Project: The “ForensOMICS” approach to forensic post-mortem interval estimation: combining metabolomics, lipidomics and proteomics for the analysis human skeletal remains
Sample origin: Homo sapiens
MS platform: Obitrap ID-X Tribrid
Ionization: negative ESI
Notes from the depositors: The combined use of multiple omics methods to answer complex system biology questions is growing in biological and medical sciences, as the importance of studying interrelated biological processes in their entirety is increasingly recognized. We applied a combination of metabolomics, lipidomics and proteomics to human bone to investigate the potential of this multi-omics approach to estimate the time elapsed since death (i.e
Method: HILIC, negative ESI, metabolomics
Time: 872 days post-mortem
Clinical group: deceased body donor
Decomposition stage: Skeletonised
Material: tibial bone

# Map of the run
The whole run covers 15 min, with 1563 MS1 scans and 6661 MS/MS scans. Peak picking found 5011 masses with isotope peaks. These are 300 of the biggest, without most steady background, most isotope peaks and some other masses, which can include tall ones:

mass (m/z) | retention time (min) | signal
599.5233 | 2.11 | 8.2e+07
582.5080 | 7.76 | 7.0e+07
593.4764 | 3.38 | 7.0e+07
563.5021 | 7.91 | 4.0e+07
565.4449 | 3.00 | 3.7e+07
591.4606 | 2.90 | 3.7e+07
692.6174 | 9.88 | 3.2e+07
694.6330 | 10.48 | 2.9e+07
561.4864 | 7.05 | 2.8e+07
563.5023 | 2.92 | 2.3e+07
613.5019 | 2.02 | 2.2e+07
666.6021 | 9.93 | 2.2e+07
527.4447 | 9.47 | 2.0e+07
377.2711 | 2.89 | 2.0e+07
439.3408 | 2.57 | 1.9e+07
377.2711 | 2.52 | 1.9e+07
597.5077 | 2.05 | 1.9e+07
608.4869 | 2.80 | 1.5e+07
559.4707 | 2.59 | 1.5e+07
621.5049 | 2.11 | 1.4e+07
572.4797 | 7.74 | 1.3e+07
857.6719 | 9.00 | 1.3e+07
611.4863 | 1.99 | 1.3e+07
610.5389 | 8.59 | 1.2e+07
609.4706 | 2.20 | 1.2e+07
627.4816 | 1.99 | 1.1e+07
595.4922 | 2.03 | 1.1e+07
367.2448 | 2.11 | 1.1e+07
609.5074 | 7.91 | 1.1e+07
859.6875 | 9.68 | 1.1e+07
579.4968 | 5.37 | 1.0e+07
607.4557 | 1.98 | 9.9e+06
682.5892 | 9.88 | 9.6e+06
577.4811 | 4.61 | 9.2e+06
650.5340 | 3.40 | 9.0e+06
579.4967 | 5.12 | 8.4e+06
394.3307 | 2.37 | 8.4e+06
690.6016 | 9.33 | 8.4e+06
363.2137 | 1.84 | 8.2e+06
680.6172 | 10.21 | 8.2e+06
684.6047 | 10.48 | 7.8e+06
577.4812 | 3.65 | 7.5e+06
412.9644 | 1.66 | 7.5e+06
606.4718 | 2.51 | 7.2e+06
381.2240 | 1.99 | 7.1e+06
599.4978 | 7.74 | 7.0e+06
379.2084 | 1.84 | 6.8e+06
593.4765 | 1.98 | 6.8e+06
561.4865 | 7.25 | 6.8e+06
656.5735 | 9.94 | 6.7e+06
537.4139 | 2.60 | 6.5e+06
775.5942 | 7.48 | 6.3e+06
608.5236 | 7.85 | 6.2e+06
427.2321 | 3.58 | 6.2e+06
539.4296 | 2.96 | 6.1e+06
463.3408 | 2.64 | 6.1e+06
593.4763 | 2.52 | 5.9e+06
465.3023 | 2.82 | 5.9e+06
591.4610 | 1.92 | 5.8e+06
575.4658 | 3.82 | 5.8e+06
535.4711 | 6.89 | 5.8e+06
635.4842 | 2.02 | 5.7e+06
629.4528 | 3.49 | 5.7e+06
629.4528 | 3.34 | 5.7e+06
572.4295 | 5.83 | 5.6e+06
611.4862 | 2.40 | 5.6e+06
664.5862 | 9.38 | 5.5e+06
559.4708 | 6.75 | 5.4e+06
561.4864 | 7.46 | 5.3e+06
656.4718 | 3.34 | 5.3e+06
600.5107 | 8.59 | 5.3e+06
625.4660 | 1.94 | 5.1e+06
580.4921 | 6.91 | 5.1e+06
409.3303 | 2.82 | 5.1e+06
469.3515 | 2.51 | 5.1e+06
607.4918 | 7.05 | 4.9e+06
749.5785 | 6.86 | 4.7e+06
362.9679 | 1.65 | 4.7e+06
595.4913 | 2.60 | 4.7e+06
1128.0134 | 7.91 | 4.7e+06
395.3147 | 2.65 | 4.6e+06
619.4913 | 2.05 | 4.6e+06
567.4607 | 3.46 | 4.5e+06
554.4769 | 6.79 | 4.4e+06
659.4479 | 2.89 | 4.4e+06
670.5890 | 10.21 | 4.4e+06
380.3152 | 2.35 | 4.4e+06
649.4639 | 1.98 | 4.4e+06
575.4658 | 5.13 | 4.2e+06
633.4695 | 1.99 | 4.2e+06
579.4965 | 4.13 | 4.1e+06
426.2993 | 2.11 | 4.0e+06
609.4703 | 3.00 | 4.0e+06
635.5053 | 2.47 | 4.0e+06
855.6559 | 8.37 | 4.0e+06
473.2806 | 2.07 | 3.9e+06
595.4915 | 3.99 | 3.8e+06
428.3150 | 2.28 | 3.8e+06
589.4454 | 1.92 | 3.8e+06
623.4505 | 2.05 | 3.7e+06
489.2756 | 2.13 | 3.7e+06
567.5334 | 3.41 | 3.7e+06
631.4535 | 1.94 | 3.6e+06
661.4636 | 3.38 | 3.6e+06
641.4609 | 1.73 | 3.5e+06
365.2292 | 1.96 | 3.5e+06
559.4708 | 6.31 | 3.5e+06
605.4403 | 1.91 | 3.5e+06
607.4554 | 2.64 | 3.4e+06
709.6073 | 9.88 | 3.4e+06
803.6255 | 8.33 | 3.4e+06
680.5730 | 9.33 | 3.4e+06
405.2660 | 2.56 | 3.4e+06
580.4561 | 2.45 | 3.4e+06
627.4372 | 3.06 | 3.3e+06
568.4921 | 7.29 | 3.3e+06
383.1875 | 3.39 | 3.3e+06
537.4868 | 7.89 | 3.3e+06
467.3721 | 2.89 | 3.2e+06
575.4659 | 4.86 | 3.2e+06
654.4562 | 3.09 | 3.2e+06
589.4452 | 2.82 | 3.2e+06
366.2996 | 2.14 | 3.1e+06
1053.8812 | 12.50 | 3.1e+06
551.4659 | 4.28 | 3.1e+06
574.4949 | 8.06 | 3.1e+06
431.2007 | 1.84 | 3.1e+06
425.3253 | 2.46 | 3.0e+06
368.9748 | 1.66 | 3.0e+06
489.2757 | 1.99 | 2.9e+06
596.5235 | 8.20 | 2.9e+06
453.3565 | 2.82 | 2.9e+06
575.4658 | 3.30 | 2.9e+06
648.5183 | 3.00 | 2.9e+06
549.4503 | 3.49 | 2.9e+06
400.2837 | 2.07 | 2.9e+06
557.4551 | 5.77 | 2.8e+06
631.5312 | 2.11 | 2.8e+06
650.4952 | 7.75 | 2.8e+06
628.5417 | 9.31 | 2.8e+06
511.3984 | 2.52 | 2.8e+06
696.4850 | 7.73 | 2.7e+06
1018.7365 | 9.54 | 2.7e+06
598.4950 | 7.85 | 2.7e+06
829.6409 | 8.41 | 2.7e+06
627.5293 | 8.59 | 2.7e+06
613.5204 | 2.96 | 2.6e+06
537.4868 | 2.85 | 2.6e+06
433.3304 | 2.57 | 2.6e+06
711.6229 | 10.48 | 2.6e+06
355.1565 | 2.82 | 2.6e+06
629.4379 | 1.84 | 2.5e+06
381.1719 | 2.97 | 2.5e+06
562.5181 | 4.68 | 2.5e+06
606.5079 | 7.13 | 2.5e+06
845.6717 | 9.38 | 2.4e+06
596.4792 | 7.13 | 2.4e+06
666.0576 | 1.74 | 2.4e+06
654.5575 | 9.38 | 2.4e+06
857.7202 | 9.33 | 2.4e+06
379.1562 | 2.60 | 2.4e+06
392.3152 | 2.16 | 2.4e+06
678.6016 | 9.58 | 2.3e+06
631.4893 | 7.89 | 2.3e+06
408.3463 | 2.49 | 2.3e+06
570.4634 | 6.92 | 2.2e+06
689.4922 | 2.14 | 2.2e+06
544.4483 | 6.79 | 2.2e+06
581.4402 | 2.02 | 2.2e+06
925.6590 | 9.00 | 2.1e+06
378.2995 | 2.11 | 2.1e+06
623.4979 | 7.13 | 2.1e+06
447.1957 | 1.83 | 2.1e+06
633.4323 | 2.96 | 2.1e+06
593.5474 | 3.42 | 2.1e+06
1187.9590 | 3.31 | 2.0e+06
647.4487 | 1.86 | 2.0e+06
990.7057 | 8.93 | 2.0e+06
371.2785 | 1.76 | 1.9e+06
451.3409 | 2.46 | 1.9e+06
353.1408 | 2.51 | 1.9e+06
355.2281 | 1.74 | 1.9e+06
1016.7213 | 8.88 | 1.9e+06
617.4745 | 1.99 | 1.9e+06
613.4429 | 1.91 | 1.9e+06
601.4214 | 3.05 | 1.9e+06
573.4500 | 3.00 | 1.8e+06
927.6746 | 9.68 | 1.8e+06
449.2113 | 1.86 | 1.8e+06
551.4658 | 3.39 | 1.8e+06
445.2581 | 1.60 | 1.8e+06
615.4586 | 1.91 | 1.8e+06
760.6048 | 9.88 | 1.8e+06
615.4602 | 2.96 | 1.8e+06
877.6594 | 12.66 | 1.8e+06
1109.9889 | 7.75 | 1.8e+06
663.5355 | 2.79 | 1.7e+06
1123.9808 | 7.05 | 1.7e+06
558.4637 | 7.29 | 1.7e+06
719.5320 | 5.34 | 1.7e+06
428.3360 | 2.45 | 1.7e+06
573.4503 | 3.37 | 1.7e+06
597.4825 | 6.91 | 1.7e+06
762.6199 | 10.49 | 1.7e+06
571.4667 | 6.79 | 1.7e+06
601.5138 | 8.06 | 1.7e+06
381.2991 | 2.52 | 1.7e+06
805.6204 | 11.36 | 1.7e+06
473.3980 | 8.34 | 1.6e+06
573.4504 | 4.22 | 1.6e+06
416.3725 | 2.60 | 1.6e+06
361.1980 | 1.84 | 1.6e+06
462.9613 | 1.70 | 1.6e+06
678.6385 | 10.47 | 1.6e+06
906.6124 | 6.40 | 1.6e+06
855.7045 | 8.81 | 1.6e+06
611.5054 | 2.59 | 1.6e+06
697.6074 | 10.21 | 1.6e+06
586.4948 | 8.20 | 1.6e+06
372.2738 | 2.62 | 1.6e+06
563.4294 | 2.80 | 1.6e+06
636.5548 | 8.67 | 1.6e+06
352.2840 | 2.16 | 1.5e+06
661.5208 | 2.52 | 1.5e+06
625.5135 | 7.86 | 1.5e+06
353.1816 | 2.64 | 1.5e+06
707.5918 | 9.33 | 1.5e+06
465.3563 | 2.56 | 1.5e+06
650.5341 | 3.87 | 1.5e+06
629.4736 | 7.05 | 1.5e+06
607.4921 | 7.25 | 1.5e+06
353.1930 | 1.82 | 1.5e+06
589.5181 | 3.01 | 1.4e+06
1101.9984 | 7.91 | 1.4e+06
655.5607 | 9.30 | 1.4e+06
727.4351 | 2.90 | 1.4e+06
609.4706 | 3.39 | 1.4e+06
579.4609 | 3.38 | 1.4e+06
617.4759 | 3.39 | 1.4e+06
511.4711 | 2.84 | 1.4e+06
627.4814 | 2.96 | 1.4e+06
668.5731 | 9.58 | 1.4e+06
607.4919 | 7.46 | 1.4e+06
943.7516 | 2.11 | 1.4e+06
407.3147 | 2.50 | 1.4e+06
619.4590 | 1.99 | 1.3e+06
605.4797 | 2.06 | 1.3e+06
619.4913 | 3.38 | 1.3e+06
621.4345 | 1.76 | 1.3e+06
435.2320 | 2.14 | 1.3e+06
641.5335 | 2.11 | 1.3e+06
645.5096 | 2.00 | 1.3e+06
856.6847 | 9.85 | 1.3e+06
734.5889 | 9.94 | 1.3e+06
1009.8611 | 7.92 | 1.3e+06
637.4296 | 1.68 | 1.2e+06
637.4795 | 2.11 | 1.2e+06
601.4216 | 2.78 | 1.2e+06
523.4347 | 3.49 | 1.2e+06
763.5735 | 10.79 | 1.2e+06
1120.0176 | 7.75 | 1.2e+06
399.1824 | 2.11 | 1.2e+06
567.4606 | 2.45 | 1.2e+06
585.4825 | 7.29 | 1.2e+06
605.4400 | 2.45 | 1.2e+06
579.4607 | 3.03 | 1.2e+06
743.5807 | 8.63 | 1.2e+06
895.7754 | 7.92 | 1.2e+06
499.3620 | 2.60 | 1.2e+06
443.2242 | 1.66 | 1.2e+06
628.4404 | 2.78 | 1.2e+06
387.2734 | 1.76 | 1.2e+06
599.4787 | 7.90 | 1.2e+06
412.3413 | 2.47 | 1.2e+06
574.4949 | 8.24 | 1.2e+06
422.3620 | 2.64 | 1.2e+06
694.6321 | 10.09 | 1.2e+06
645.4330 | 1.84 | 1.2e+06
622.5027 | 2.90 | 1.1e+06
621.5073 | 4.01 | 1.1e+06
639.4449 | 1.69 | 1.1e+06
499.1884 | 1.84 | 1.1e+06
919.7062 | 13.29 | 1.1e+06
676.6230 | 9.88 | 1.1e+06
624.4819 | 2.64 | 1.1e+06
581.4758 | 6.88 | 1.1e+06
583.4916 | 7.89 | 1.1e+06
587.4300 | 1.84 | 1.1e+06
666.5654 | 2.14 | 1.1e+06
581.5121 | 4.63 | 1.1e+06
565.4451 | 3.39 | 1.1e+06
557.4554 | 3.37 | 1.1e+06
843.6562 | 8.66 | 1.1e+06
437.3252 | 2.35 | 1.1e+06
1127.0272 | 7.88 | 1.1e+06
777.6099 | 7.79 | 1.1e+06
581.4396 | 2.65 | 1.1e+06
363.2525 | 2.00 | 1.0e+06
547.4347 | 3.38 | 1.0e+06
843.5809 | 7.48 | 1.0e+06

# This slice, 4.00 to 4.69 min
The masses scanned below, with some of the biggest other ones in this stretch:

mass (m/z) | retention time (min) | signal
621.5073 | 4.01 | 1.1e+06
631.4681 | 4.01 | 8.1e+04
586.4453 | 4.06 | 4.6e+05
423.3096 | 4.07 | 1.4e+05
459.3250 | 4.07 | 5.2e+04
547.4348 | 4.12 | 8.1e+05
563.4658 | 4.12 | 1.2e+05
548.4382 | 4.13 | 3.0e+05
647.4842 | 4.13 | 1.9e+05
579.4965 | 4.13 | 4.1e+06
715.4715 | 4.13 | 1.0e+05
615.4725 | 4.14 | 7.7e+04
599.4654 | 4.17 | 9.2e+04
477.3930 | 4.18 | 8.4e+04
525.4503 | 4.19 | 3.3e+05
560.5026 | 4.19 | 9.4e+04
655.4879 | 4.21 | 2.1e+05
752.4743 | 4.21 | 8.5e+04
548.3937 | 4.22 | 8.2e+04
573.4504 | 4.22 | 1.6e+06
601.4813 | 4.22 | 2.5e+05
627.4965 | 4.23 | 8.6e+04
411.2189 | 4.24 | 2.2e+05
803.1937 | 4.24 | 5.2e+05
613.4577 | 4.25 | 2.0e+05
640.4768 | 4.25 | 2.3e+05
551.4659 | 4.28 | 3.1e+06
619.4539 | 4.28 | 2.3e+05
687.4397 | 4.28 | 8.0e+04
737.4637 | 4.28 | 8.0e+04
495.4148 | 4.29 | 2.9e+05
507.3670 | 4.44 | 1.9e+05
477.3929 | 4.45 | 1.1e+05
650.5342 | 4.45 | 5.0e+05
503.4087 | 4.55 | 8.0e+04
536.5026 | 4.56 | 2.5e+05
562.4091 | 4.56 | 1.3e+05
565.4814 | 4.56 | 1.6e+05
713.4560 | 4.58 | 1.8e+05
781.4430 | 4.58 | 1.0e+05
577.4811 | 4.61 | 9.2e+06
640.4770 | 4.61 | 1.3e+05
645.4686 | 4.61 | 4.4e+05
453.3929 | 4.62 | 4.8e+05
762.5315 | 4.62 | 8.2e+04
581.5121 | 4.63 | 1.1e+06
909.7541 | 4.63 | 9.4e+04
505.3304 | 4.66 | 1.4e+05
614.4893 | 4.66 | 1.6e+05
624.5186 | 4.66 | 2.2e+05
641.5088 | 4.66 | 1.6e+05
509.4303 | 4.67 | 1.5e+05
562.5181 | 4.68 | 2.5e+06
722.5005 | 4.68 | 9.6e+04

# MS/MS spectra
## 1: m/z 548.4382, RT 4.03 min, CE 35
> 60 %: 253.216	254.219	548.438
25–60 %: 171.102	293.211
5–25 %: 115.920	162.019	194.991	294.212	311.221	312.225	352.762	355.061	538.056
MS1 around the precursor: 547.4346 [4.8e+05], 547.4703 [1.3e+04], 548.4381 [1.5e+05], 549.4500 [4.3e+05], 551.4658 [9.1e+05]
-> Ion formula probably C34H59O5-. What was isolated is the M+1 isotope of that ion.

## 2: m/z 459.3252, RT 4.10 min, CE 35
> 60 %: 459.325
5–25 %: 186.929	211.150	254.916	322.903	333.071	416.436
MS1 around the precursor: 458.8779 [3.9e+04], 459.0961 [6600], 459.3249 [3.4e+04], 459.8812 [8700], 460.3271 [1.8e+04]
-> Ion formula probably C32H43O2-. Another ion of the same compound would help confirm this. The spectrum may be mixed.

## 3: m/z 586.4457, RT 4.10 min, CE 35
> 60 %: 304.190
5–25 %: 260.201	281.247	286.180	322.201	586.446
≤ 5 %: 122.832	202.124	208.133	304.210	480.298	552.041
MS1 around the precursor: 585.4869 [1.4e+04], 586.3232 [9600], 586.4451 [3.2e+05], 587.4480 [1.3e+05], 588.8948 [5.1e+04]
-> Ion C36H60NO5-, likely [M-H]- of C36H61NO5; structure open.
Fragment ions: m/z 260.201 C17H26NO- | m/z 281.247 C18H33O2- | m/z 286.180 C18H24NO2- | m/z 304.190 C18H26NO3- | m/z 304.210 C15H30NO5- | m/z 322.201 C18H28NO4- | m/z 586.446 precursor

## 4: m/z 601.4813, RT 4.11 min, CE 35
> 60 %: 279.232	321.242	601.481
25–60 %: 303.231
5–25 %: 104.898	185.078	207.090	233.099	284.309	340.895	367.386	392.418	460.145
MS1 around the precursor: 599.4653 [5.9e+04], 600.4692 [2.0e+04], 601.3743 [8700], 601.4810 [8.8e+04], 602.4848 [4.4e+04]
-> Ion formula probably C38H65O5-. A better scan would help confirm this.
Fragment ions: m/z 279.232 C18H31O2- | m/z 303.231 C20H31O2- | m/z 321.242 C20H33O3- | m/z 601.481 precursor

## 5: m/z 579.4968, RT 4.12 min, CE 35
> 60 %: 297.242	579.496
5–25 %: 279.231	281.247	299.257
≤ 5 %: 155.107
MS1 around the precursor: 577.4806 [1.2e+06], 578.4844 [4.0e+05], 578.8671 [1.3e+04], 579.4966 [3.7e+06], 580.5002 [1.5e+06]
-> Ion C36H67O5-, likely [M-H]- of C36H68O5; structure open. Likely class: Fatty Acyls.
Fragment ions: m/z 155.107 C9H15O2- | m/z 279.231 C18H31O2- | m/z 281.247 C18H33O2- | m/z 297.242 C18H33O3- | m/z 299.257 C18H35O3- | m/z 579.496 precursor
Chance of each structure for C36H68O5 [M-H]-: 12-[(Z,12R)-12-hydroxyoctadec-9-enoyl]oxyoctadecanoic acid, CCCCCCC(O)CC=CCCCCCCCC(=O)OC(CCCCCC)CCCCCCCCCCC(=O)O (6%) | 10-[(E)-17-carboxyheptadec-6-en-9-yl]oxyoctadecanoic acid, CCCCCC=CCC(CCCCCCCCC(=O)O)OC(CCCCCCCC)CCCCCCCCC(=O)O (4%) | none of these (90%)

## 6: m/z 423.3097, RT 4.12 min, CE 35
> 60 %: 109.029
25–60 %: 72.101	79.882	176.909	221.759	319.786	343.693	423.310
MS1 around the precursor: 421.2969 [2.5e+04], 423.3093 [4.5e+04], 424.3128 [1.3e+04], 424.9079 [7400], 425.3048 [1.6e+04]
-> Ion formula probably C25H43O5-. A better scan would help confirm this. Much of the strong signal is not assigned to this ion.

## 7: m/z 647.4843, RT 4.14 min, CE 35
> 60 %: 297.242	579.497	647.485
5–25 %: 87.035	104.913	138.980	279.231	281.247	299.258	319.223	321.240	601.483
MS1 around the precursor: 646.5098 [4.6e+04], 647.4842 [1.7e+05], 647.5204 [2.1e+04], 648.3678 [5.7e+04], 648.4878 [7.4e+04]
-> Appears at about the same time as scan 5, and the two masses fit one molecule, C36H68O5, as [M-H]- there and [M-H+HCOONa]- here. That would make the ion C37H68NaO7-.
Fragment ions: m/z 299.258 C18H35O3- | m/z 319.223 C18H32NaO3- | m/z 601.483 C36H66NaO5- loss of CH2O2 | m/z 647.485 precursor

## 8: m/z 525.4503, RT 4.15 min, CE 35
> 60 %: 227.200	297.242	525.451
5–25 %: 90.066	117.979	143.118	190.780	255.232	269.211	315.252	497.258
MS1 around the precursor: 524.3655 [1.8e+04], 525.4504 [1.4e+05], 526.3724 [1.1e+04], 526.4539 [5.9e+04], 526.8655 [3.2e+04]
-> Composition C32H61O5-; not identified further. Likely class: Fatty Acyls.
Fragment ions: m/z 227.200 C14H27O2- | m/z 255.232 C16H31O2- | m/z 269.211 C16H29O3- | m/z 297.242 C18H33O3- | m/z 315.252 C18H35O4- | m/z 525.451 precursor

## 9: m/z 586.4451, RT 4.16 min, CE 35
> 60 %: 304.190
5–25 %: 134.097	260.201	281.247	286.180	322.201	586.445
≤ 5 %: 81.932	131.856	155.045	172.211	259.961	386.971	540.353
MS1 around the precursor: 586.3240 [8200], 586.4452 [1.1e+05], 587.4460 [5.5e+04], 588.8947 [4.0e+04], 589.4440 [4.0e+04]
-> Ion C36H60NO5-, likely [M-H]- of C36H61NO5; structure open.
Fragment ions: m/z 134.097 C9H12N- | m/z 260.201 C17H26NO- | m/z 281.247 C18H33O2- | m/z 286.180 C18H24NO2- | m/z 304.190 C18H26NO3- | m/z 322.201 C18H28NO4- | m/z 586.445 precursor

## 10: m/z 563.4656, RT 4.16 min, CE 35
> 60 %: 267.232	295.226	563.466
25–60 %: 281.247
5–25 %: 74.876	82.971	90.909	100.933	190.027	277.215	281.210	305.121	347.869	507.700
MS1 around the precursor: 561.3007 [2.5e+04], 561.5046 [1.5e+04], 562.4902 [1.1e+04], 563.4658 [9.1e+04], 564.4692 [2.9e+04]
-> Composition C35H63O5-; not identified further.
Fragment ions: m/z 267.232 C17H31O2- | m/z 277.215 C18H29O2- | m/z 281.210 C17H29O3- | m/z 281.247 C18H33O2- | m/z 295.226 C18H31O3- | m/z 563.466 precursor

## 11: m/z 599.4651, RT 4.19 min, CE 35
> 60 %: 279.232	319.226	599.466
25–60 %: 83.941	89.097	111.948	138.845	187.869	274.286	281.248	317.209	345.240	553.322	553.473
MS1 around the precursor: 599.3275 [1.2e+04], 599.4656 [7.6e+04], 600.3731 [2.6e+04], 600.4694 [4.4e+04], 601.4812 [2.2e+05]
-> Ion C36H64NaO5-, likely [M+Na-2H]- of C36H66O5; structure open. Likely class: Fatty Acyls. Another ion of the same compound would help confirm this.
Fragment ions: m/z 89.097 C5H13O- | m/z 281.248 C18H33O2- | m/z 599.466 precursor

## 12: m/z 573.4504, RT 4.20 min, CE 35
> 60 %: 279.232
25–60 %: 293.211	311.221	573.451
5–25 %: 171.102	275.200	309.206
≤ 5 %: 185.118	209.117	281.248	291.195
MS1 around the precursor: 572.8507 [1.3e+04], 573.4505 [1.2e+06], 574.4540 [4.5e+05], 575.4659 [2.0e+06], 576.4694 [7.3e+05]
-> Composition C36H61O5-; not identified further. Likely class: Fatty Acyls.
Fragment ions: m/z 171.102 C9H15O3- | m/z 185.118 C10H17O3- | m/z 275.200 C18H27O2- | m/z 279.232 C18H31O2- | m/z 293.211 C18H29O3- | m/z 309.206 C18H29O4- | m/z 311.221 C18H31O4- | m/z 573.451 precursor

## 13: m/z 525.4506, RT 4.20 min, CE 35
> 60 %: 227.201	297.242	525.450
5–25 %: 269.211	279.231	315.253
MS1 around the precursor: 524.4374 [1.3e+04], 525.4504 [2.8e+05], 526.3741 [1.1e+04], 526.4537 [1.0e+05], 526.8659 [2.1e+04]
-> Composition C32H61O5-; not identified further.
Fragment ions: m/z 227.201 C14H27O2- | m/z 269.211 C16H29O3- | m/z 279.231 C18H31O2- | m/z 297.242 C18H33O3- | m/z 315.253 C18H35O4- | m/z 525.450 precursor

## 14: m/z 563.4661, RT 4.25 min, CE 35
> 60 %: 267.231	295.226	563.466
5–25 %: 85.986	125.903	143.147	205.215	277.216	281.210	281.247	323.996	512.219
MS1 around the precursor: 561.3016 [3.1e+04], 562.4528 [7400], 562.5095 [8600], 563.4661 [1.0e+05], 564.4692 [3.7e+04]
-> Composition C35H63O5-; not identified further.
Fragment ions: m/z 267.231 C17H31O2- | m/z 277.216 C18H29O2- | m/z 281.210 C17H29O3- | m/z 281.247 C18H33O2- | m/z 295.226 C18H31O3- | m/z 563.466 precursor

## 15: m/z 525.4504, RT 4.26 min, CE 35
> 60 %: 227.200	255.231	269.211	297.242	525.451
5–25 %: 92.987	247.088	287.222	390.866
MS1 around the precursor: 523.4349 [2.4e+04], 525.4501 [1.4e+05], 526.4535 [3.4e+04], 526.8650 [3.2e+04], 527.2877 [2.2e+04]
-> Composition C32H61O5-; not identified further.
Fragment ions: m/z 227.200 C14H27O2- | m/z 255.231 C16H31O2- | m/z 269.211 C16H29O3- | m/z 287.222 C16H31O4- | m/z 297.242 C18H33O3- | m/z 525.451 precursor

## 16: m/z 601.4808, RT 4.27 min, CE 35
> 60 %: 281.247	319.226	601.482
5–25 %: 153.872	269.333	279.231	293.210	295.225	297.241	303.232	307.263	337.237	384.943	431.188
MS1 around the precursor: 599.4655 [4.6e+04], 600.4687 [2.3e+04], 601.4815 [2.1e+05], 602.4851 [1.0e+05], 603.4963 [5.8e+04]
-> Composition C38H65O5-; not identified further.
Fragment ions: m/z 279.231 C18H31O2- | m/z 281.247 C18H33O2- | m/z 293.210 C18H29O3- | m/z 295.225 C18H31O3- | m/z 297.241 C18H33O3- | m/z 303.232 C20H31O2- | m/z 307.263 C20H35O2- | m/z 319.226 C20H31O3- | m/z 337.237 C20H33O4- | m/z 601.482 precursor

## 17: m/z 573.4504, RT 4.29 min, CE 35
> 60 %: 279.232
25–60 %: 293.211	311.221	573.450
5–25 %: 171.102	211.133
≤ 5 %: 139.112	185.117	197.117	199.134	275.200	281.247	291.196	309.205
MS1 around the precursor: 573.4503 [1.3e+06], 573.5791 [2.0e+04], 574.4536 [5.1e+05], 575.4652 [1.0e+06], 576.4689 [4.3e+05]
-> Composition C36H61O5-; not identified further. Likely class: Fatty Acyls.
Fragment ions: m/z 171.102 C9H15O3- | m/z 211.133 C12H19O3- | m/z 279.232 C18H31O2- | m/z 293.211 C18H29O3- | m/z 311.221 C18H31O4- | m/z 573.450 precursor

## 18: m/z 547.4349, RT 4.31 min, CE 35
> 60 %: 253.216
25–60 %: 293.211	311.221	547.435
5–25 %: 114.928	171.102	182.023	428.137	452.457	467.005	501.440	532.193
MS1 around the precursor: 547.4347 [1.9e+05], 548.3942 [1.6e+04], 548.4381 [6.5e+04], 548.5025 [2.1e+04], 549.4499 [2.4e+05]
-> Composition C32H60NaO5-; not identified further. Another ion of the same compound would help confirm this.
Fragment ions: m/z 171.102 C9H15O3- | m/z 547.435 precursor

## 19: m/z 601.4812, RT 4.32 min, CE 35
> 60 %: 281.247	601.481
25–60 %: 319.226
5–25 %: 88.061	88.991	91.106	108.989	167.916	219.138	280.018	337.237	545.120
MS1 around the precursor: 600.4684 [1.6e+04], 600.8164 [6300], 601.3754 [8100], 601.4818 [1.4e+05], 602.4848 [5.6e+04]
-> Composition C38H65O5-; not identified further.
Fragment ions: m/z 219.138 C14H19O2- | m/z 281.247 C18H33O2- | m/z 319.226 C20H31O3- | m/z 337.237 C20H33O4- | m/z 601.481 precursor

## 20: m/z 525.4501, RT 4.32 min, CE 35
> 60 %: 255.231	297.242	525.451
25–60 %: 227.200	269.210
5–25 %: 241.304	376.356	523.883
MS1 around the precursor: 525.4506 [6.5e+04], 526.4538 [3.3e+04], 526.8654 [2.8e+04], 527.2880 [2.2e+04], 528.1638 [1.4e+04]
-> Ion C32H61O5-, likely [M-H]- of C32H62O5; structure open.
Fragment ions: m/z 227.200 C14H27O2- | m/z 255.231 C16H31O2- | m/z 269.210 C16H29O3- | m/z 297.242 C18H33O3- | m/z 525.451 precursor
Chance of each structure for C32H62O5 [M-H]-: 2-(2-tetradecanoyloxyethoxy)ethyl tetradecanoate, CCCCCCCCCCCCCC(=O)OCCOCCOC(=O)CCCCCCCCCCCCC (5%) | none of these (95%)

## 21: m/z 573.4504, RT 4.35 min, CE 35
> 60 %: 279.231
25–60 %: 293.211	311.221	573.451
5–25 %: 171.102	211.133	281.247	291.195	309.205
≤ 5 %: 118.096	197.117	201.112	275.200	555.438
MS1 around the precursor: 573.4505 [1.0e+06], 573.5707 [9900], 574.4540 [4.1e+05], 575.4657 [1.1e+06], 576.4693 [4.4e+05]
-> Composition C36H61O5-; not identified further. Likely class: Fatty Acyls.
Fragment ions: m/z 171.102 C9H15O3- | m/z 211.133 C12H19O3- | m/z 275.200 C18H27O2- | m/z 279.231 C18H31O2- | m/z 281.247 C18H33O2- | m/z 291.195 C18H27O3- | m/z 293.211 C18H29O3- | m/z 309.205 C18H29O4- | m/z 311.221 C18H31O4- | m/z 573.451 precursor

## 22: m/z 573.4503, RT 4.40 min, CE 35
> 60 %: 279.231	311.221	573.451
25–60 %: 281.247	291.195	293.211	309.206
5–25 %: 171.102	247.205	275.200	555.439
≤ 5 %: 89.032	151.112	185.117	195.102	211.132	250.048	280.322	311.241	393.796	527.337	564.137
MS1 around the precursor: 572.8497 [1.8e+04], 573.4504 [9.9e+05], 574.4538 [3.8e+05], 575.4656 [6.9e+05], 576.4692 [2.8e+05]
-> Ion C34H62NaO5-, likely [M+Na-2H]- of C34H64O5; structure open. Likely class: Fatty Acyls. Another ion of the same compound would help confirm this.
Fragment ions: m/z 171.102 C9H15O3- | m/z 195.102 C11H15O3- | m/z 555.439 C34H60NaO4- loss of H2O | m/z 573.451 precursor

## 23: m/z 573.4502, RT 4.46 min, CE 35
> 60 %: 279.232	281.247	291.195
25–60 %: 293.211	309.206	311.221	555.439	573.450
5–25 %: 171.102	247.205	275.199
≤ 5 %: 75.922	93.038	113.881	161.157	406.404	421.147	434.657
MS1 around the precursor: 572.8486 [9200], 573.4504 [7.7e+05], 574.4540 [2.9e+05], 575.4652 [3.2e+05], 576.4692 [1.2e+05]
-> Ion C34H62NaO5-, likely [M+Na-2H]- of C34H64O5; structure open. Likely class: Fatty Acyls. Another ion of the same compound would help confirm this.
Fragment ions: m/z 171.102 C9H15O3- | m/z 555.439 C34H60NaO4- loss of H2O | m/z 573.450 precursor

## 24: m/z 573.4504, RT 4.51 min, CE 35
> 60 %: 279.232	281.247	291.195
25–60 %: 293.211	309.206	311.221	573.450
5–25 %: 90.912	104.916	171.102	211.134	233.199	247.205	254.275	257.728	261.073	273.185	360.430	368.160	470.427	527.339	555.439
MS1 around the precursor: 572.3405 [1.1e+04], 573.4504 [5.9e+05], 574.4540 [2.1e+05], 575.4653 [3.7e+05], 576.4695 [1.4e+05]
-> Ion C34H62NaO5-, likely [M+Na-2H]- of C34H64O5; structure open. Likely class: Fatty Acyls. Another ion of the same compound would help confirm this.
Fragment ions: m/z 171.102 C9H15O3- | m/z 211.134 C12H19O3- | m/z 555.439 C34H60NaO4- loss of H2O | m/z 573.450 precursor

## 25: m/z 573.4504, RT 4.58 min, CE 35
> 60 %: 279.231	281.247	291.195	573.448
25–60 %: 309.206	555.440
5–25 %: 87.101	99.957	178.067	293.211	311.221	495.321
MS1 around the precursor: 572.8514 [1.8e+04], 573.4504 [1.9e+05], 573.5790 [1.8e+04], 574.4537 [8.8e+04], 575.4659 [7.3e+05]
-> Ion C34H62NaO5-, likely [M+Na-2H]- of C34H64O5; structure open. Likely class: Fatty Acyls. Another ion of the same compound would help confirm this.
Fragment ions: m/z 555.440 C34H60NaO4- loss of H2O | m/z 573.448 precursor

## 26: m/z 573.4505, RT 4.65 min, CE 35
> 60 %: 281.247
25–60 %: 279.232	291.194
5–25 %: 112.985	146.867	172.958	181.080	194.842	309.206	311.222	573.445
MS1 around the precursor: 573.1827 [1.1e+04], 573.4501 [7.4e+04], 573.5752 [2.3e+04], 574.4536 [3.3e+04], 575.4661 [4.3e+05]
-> Composition C34H62NaO5-; not identified further. Likely class: Fatty Acyls. Another ion of the same compound would help confirm this.
Fragment ions: m/z 112.985 C2H2NaO4- | m/z 573.445 precursor

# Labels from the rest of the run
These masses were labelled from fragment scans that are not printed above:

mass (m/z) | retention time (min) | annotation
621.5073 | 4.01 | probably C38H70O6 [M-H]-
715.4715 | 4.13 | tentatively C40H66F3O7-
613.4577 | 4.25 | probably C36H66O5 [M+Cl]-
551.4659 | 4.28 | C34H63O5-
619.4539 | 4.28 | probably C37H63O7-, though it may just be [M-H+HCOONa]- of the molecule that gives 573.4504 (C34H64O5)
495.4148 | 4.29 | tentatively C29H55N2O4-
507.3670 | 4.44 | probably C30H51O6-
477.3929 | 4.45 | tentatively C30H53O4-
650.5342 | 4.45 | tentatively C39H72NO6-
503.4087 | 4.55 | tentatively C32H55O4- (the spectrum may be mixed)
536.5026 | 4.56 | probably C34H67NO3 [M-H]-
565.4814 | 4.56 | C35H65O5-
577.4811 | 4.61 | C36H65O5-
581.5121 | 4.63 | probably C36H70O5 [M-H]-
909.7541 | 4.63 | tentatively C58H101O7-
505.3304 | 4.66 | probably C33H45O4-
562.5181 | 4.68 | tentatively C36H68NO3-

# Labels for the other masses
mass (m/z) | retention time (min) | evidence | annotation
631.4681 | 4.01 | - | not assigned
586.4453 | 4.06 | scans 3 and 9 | probably C36H61NO5 [M-H]-
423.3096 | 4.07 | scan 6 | tentatively C25H43O5- (the spectrum may be mixed)
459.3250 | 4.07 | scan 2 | tentatively C32H43O2- (the spectrum may be mixed)
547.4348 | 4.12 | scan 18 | probably C32H60NaO5-
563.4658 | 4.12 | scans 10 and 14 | C35H63O5-
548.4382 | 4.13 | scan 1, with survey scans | probably an isotope peak of 547.4348
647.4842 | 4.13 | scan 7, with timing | probably [M-H+HCOONa]- of the molecule that gives 579.4965 (C36H68O5)
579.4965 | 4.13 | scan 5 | probably C36H68O5 [M-H]-
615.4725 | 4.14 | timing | probably [M+Cl]- of the molecule that gives 579.4965 (C36H68O5)
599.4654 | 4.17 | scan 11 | probably C36H66O5 [M+Na-2H]-
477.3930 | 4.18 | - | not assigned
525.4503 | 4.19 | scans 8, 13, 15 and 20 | probably C32H62O5 [M-H]-
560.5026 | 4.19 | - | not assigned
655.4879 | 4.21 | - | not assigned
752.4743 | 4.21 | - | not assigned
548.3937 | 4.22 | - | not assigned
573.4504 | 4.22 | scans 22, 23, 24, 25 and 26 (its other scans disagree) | probably C34H64O5 [M+Na-2H]-
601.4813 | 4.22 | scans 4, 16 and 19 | tentatively C38H65O5-
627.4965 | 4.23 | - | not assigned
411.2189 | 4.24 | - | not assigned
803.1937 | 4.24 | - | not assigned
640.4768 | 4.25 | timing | probably [M+NO3]- of the molecule that gives 613.4577 (C36H66O5)
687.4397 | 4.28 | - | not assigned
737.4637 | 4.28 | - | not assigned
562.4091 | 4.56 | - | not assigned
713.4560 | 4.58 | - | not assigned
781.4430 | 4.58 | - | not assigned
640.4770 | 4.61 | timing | probably [M+NO3]- of the molecule that gives 577.4811 (C36H66O5)
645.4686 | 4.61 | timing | probably [M-H+HCOONa]- of the molecule that gives 577.4811 (C36H66O5)
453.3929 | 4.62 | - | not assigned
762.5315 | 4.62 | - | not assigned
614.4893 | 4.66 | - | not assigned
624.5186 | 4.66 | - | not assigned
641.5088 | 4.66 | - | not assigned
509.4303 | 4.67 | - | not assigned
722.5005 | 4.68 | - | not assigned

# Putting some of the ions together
- At 4.13 min, 3 masses probably come from one molecule, C36H68O5: 579.4965 [M-H]-, 615.4725 [M+Cl]- and 647.4842 [M-H+HCOONa]-.
- At 4.25 min, 2 masses probably come from one molecule, C36H66O5: 613.4577 [M+Cl]- and 640.4768 [M+NO3]-.
- At 4.61 min, 3 masses probably come from one molecule, C36H66O5: 577.4811 [M-H]-, 640.4770 [M+NO3]- and 645.4686 [M-H+HCOONa]-.